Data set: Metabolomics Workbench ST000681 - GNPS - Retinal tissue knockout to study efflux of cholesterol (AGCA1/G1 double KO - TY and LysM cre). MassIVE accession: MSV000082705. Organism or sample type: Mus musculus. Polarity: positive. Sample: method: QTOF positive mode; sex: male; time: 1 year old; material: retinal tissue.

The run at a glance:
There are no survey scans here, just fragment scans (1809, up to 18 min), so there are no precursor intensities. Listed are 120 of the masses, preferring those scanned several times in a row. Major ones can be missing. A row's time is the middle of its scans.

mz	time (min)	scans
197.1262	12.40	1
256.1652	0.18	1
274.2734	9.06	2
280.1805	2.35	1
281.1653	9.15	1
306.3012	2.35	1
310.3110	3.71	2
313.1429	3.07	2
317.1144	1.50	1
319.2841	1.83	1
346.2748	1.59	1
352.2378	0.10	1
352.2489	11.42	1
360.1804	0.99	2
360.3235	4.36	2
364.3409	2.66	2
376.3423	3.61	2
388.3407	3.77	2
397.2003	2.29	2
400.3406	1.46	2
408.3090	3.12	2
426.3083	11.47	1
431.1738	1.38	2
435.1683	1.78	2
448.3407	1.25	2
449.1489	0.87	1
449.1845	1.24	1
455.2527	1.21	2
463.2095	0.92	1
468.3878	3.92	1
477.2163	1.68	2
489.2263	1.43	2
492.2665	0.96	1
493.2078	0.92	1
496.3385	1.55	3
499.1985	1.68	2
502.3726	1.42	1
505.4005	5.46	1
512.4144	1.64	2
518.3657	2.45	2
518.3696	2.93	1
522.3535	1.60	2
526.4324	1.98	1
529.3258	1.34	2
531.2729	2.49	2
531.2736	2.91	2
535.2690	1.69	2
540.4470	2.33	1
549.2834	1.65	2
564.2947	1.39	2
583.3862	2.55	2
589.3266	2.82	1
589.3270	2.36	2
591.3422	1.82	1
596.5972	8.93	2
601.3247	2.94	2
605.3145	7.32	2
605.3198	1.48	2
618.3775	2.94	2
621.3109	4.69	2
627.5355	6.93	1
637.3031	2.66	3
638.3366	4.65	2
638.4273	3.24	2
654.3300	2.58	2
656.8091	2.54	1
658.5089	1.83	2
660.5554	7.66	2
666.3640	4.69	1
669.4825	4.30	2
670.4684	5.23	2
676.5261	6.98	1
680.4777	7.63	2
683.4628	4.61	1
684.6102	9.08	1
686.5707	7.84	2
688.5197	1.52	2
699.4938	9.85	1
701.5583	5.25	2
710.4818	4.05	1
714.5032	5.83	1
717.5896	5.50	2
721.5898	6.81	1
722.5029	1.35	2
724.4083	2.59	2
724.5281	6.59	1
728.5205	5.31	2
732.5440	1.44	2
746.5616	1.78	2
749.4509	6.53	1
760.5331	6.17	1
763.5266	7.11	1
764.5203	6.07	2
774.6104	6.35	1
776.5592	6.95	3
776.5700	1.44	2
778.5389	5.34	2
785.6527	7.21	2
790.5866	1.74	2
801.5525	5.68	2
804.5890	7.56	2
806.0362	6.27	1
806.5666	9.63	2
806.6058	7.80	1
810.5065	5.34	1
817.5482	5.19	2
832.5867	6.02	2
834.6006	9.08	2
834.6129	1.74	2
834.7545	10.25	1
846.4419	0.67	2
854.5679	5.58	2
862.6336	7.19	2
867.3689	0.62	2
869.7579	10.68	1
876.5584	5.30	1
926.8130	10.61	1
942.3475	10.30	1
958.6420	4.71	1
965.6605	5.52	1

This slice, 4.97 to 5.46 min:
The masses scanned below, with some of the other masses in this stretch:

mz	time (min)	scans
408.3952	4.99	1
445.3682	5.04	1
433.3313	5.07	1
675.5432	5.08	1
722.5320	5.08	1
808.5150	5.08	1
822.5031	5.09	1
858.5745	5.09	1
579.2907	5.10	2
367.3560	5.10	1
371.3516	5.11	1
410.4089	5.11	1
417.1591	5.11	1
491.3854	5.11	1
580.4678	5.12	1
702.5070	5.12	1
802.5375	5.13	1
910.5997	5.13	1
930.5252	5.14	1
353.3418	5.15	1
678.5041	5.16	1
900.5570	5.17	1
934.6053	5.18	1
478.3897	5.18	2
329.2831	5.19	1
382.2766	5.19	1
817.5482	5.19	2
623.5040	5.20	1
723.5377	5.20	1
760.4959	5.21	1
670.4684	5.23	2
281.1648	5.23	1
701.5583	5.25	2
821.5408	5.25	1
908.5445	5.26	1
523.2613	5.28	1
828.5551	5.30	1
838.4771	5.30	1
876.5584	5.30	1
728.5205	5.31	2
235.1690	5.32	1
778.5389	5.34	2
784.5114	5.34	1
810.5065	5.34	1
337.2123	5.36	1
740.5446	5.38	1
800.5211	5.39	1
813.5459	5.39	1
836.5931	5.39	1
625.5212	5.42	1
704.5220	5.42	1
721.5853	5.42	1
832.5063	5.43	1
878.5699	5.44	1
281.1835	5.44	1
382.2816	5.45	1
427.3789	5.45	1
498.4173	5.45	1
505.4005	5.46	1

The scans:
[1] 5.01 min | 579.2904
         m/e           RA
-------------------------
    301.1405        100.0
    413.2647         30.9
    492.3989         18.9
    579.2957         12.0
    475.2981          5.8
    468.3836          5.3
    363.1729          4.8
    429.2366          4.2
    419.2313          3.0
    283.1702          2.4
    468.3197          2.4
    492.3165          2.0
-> Ion formula probably C32H44NaO8+. A better scan would help confirm this.
Peak formulas, by exact mass:
  301.1405 C16H22NaO4+
  413.2647 C24H38NaO4+
  579.2957 C32H44NaO8+ precursor

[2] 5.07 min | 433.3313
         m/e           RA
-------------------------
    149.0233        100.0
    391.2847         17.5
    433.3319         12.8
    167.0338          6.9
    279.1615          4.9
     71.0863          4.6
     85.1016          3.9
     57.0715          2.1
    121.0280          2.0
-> Ion formula C27H45O4+; adduct and structure open.
Peak formulas, by exact mass:
  71.0863 C5H11+
  149.0233 C8H5O3+
  167.0338 C8H7O4+
  391.2847 C24H39O4+
  433.3319 C27H45O4+ precursor

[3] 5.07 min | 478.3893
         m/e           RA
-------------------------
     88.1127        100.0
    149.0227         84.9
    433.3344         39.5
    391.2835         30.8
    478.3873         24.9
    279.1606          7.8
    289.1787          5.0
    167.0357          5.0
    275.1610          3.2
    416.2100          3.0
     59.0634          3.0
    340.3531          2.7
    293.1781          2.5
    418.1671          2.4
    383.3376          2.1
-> Ion formula probably C29H52NO4+.
Peak formulas, by exact mass:
  88.1127 C5H14N+
  149.0227 C8H5O3+
  279.1606 C16H23O4+
  391.2835 C24H39O4+
  433.3344 C27H45O4+
  478.3873 C29H52NO4+ precursor

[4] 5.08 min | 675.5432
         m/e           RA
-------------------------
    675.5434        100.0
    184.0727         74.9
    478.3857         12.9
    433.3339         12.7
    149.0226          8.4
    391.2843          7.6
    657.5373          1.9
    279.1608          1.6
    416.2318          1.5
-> sphingomyelin; SM 32:1;O2; C37H75N2O6P; [M+H]+. Only the total of carbons and double bonds is known.
Peak formulas, by exact mass:
  149.0226 C8H5O3+
  184.0727 C5H15NO4P+
  675.5434 C37H76N2O6P+ precursor

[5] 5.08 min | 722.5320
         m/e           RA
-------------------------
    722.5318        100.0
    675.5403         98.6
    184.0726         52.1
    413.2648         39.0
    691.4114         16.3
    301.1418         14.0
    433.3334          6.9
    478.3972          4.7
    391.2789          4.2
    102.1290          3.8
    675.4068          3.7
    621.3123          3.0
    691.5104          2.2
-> Ion formula probably C38H77NO9P+.

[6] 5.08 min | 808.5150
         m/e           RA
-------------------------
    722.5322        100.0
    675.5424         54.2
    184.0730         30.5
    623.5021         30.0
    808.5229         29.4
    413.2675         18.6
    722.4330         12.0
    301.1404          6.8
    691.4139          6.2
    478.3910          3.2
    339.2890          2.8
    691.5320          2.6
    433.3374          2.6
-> Ion formula probably C44H75NO10P+.

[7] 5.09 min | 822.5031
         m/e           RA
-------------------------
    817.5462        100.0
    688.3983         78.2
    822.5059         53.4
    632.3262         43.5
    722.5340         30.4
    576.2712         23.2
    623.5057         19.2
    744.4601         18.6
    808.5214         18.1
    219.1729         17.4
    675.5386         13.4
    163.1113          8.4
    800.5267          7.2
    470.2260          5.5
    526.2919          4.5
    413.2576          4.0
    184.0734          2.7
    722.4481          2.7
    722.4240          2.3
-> Ion formula probably C48H69N3NaO7+. Another ion of the same compound would help confirm this.

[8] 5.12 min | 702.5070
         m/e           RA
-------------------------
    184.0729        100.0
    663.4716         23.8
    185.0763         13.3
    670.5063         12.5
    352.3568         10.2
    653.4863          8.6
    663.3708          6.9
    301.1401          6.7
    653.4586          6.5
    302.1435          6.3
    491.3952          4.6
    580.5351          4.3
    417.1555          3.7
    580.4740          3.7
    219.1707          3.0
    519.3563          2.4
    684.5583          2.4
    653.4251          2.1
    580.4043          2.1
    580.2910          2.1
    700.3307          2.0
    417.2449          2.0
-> PC 30:2, C38H72NO8P, [M+H]+; phosphatidylcholine by its class-specific fragments. Only the total of carbons and double bonds is known.
Peak formulas, by exact mass:
  184.0729 C5H15NO4P+
  301.1401 C11H26O7P+
  352.3568 C23H46NO+
  653.4586 C37H66O7P+

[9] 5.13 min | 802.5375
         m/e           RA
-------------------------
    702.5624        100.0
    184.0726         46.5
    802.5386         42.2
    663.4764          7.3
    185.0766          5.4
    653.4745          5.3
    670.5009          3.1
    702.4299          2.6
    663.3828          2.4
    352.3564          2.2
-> Likely the lipid PC 38:8 (C46H76NO8P, [M+H]+).
Peak formulas, by exact mass:
  184.0726 C5H15NO4P+
  663.4764 C39H68O6P+
  702.5624 C43H77NO4P+
  802.5386 C46H77NO8P+ precursor

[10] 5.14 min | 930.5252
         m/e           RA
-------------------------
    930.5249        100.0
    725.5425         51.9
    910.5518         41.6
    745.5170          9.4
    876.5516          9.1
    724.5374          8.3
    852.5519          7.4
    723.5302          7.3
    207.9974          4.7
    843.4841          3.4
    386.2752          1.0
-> Likely the lipid PS 46:12 (C52H78NO10P, [M+Na]+). Another ion of the same compound would help confirm this.
Peak formulas, by exact mass:
  207.9974 C3H8NNaO6P+
  930.5249 C52H78NNaO10P+ precursor

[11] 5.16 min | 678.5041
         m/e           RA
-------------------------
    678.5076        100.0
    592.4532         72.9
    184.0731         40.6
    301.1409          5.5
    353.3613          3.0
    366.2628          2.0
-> Level 3: PC 28:0 | C36H72NO8P | [M+H]+.
Peak formulas, by exact mass:
  184.0731 C5H15NO4P+
  301.1409 C11H26O7P+
  592.4532 C35H63NO4P+
  678.5076 C36H73NO8P+ precursor

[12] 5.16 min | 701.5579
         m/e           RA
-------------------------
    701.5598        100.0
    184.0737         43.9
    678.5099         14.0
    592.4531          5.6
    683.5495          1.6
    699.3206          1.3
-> Fragments are those of a sphingomyelin. Mass fits SM 34:2;O2, C39H77N2O6P, as [M+H]+.
Peak formulas, by exact mass:
  184.0737 C5H15NO4P+
  701.5598 C39H78N2O6P+ precursor

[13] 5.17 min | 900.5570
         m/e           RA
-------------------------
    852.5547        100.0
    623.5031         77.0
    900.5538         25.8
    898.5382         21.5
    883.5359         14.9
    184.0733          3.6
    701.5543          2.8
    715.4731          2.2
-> Lipid: PI 38:6 (C47H79O13P, [M+NH4]+).
Peak formulas, by exact mass:
  883.5359 C47H80O13P+
  900.5538 C47H83NO13P+ precursor

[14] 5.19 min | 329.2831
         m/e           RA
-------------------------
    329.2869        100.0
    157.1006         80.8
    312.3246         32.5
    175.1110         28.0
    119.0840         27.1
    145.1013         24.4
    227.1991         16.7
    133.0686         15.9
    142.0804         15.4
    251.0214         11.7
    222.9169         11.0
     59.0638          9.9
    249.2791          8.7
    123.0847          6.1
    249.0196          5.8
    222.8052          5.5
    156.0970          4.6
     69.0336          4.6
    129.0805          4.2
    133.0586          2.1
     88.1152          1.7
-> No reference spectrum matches. No confident formula. Low-mass fragments fit 157.1006 C12H13+, 145.1013 C11H13+.

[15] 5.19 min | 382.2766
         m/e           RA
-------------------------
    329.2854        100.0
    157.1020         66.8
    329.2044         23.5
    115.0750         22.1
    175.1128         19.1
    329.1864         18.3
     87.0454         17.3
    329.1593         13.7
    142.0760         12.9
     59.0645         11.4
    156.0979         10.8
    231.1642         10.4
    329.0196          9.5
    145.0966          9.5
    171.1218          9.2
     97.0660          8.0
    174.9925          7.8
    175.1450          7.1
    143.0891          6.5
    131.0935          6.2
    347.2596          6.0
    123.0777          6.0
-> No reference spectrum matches. No confident formula. Low-mass fragments fit 157.1020 C12H13+, 145.0966 C6H13N2O2+, 97.0660 C6H9O+.

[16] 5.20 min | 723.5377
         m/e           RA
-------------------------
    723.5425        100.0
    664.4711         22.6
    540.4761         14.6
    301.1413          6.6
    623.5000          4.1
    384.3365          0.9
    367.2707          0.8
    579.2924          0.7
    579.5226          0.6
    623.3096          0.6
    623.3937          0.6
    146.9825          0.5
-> Elutes with scan 12, and the two masses fit one molecule, C39H77N2O6P, as [M+H]+ there and [M+Na]+ here. A weak lead: SM 34:2;O2, C39H77N2O6P, [M+Na]+.
Peak formulas, by exact mass:
  664.4711 C36H68NNaO6P+
  723.5425 C39H77N2NaO6P+ precursor

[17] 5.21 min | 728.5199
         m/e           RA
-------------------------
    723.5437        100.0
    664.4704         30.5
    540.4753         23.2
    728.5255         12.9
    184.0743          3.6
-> Ion formula probably C40H75NO8P+. A better scan would help confirm this. Some main peaks are unassigned, so the spectrum may be mixed.

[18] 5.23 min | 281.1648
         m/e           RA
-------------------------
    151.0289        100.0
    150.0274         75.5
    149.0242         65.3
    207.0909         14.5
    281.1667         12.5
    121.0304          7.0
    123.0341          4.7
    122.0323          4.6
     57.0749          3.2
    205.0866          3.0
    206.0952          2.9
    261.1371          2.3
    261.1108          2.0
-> Ion formula probably C16H23O4+. What was isolated is the M+2 isotope of that ion.

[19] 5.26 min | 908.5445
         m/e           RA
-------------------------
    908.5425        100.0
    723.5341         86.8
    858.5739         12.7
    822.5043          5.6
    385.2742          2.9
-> Ion formula probably C52H79NO10P+.

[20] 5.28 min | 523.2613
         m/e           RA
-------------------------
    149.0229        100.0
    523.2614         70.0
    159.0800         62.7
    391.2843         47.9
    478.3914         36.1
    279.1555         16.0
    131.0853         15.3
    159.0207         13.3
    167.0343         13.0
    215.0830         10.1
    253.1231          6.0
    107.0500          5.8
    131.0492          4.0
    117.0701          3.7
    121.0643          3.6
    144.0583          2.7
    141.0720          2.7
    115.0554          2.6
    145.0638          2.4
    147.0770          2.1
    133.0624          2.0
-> Ion formula probably C31H40O5P+.

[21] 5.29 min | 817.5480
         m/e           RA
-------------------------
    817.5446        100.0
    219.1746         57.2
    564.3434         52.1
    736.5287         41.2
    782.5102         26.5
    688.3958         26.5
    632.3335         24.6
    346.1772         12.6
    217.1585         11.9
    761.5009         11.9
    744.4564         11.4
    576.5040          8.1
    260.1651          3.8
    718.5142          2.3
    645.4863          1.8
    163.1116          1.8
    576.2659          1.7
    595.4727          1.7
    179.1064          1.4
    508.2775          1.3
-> Likely formula C48H69N3O7 ([M+NH4]+, ion C48H73N4O7+). Likely class: Benzene and substituted derivatives.
Structure candidates for C48H69N3O7 [M+NH4]+, most likely first:
  12% CC(C)(C)c1cc(Cn2c(=O)n(Cc3cc(C(C)(C)C)c(O)c(C(C)(C)C)c3)c(=O)n(C(O)c3cc(C(C)(C)C)c(O)c(C(C)(C)C)c3)c2=O)cc(C(C)(C)C)c1O (in silico)
  4% CC(C)(C)c1cc(Cn2c(=O)n(Cc3cc(C(C)(C)C)c(O)c(C(C)(C)C)c3)c(=O)n(Cc3cc(C(C)(C)C)c(O)c(C(C)(C)CO)c3)c2=O)cc(C(C)(C)C)c1O (in silico)
  84% other
Peak formulas, by exact mass:
  217.1585 C15H21O+
  219.1746 C15H23O+
  260.1651 C16H22NO2+
  346.1772 C18H24N3O4+
  564.3434 C33H46N3O5+
  576.5040 C39H64N2O+•
  632.3335 C36H46N3O7+
  688.3958 C40H54N3O7+
  718.5142 C44H68N3O5+
  736.5287 C44H70N3O6+
  744.4564 C44H62N3O7+
  782.5102 C48H68N3O6+
  817.5446 C48H73N4O7+ precursor

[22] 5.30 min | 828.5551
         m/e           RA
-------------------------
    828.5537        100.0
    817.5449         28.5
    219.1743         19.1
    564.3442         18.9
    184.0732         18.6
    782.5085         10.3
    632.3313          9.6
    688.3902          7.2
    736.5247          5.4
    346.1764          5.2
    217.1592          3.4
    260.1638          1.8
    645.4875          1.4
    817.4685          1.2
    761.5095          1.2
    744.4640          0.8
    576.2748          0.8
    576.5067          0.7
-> Fragments are those of a phosphatidylcholine. Mass fits PC 40:9, C48H78NO8P, as [M+H]+.
Peak formulas, by exact mass:
  184.0732 C5H15NO4P+
  217.1592 C15H21O+
  219.1743 C15H23O+
  260.1638 C16H22NO2+
  564.3442 C31H51NO6P+
  736.5247 C42H75NO7P+
  761.5095 C44H74O8P+
  828.5537 C48H79NO8P+ precursor

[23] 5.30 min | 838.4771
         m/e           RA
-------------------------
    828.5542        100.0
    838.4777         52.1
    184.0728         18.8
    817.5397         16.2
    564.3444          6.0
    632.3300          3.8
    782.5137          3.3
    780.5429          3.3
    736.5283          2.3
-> Ion formula probably C48H69KN3O7+. Another ion of the same compound would help confirm this. Some main peaks are unassigned, so the spectrum may be mixed.

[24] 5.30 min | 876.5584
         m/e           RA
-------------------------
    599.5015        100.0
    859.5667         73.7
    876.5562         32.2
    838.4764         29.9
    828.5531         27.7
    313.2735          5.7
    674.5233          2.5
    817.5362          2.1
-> Level 3: PI 36:4 | C45H79O13P | [M+NH4]+.
Peak formulas, by exact mass:
  313.2735 C19H37O3+
  599.5015 C39H67O4+
  876.5562 C45H83NO13P+ precursor

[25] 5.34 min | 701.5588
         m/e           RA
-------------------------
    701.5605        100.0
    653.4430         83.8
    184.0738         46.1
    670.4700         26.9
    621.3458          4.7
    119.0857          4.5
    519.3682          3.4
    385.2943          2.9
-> SM 34:2;O2, C39H77N2O6P, [M+H]+; sphingomyelin by its class-specific fragments. Sum composition; the individual chains are not resolved.
Peak formulas, by exact mass:
  119.0857 C9H11+
  184.0738 C5H15NO4P+
  701.5605 C39H78N2O6P+ precursor

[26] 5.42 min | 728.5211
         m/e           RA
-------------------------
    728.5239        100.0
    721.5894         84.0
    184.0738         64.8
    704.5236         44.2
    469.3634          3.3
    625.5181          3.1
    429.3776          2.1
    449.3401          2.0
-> Fragments are those of a phosphatidylcholine. Mass fits PC 32:3, C40H74NO8P, as [M+H]+.
Peak formulas, by exact mass:
  184.0738 C5H15NO4P+
  728.5239 C40H75NO8P+ precursor

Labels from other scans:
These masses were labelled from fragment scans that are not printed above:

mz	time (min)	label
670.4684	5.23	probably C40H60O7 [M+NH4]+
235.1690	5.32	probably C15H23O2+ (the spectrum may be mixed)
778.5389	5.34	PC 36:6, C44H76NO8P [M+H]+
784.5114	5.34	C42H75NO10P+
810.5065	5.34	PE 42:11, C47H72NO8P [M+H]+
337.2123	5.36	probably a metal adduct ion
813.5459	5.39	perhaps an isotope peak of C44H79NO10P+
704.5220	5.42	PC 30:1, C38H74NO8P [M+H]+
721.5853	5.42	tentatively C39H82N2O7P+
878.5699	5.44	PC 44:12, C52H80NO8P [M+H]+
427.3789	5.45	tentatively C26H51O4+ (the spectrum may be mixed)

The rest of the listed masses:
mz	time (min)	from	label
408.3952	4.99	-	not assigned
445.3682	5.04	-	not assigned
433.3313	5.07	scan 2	C27H45O4+
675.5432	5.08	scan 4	SM 32:1;O2, C37H75N2O6P [M+H]+
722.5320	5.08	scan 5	tentatively C38H77NO9P+
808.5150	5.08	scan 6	tentatively C44H75NO10P+
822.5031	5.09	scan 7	tentatively C48H69N3NaO7+
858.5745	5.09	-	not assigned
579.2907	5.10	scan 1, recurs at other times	tentatively C32H44NaO8+ (perhaps background, or a peak's tail)
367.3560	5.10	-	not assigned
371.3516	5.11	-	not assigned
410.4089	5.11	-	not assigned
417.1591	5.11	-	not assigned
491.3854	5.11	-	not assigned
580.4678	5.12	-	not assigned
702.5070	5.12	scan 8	PC 30:2, C38H72NO8P [M+H]+
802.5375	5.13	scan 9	likely PC 38:8, C46H76NO8P [M+H]+
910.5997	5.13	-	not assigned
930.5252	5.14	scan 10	likely PS 46:12, C52H78NO10P [M+Na]+
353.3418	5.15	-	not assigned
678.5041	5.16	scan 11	PC 28:0, C36H72NO8P [M+H]+
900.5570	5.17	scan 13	PI 38:6, C47H79O13P [M+NH4]+
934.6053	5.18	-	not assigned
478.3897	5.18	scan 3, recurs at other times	tentatively C29H52NO4+ (perhaps background, or a peak's tail)
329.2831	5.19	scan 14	not assigned
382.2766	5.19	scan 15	not assigned
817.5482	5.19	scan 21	probably C48H69N3O7 [M+NH4]+
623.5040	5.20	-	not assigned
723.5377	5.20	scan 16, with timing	probably [M+Na]+ of the molecule that gives 701.5583 (SM 34:2;O2)
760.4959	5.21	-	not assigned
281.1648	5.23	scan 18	perhaps an isotope peak of C16H23O4+
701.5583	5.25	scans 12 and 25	SM 34:2;O2, C39H77N2O6P [M+H]+
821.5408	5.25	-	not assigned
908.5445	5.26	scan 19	tentatively C52H79NO10P+
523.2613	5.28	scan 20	tentatively C31H40O5P+
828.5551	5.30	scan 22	PC 40:9, C48H78NO8P [M+H]+
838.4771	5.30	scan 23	tentatively C48H69KN3O7+ (the spectrum may be mixed)
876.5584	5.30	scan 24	PI 36:4, C45H79O13P [M+NH4]+
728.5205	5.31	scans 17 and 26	PC 32:3, C40H74NO8P [M+H]+
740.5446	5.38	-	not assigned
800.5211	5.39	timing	probably [M+Na]+ of the molecule that gives 778.5389 (PC 36:6)
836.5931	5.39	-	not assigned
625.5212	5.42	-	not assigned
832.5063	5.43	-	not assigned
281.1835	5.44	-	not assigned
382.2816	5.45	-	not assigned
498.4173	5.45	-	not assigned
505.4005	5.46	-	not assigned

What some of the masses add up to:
- At 5.25 min, 2 masses probably come from one molecule, SM 34:2;O2 (C39H77N2O6P): 701.5583 [M+H]+ and 723.5377 [M+Na]+.
- At 5.34 min, 2 masses probably come from one molecule, PC 36:6 (C44H76NO8P): 778.5389 [M+H]+ and 800.5211 [M+Na]+.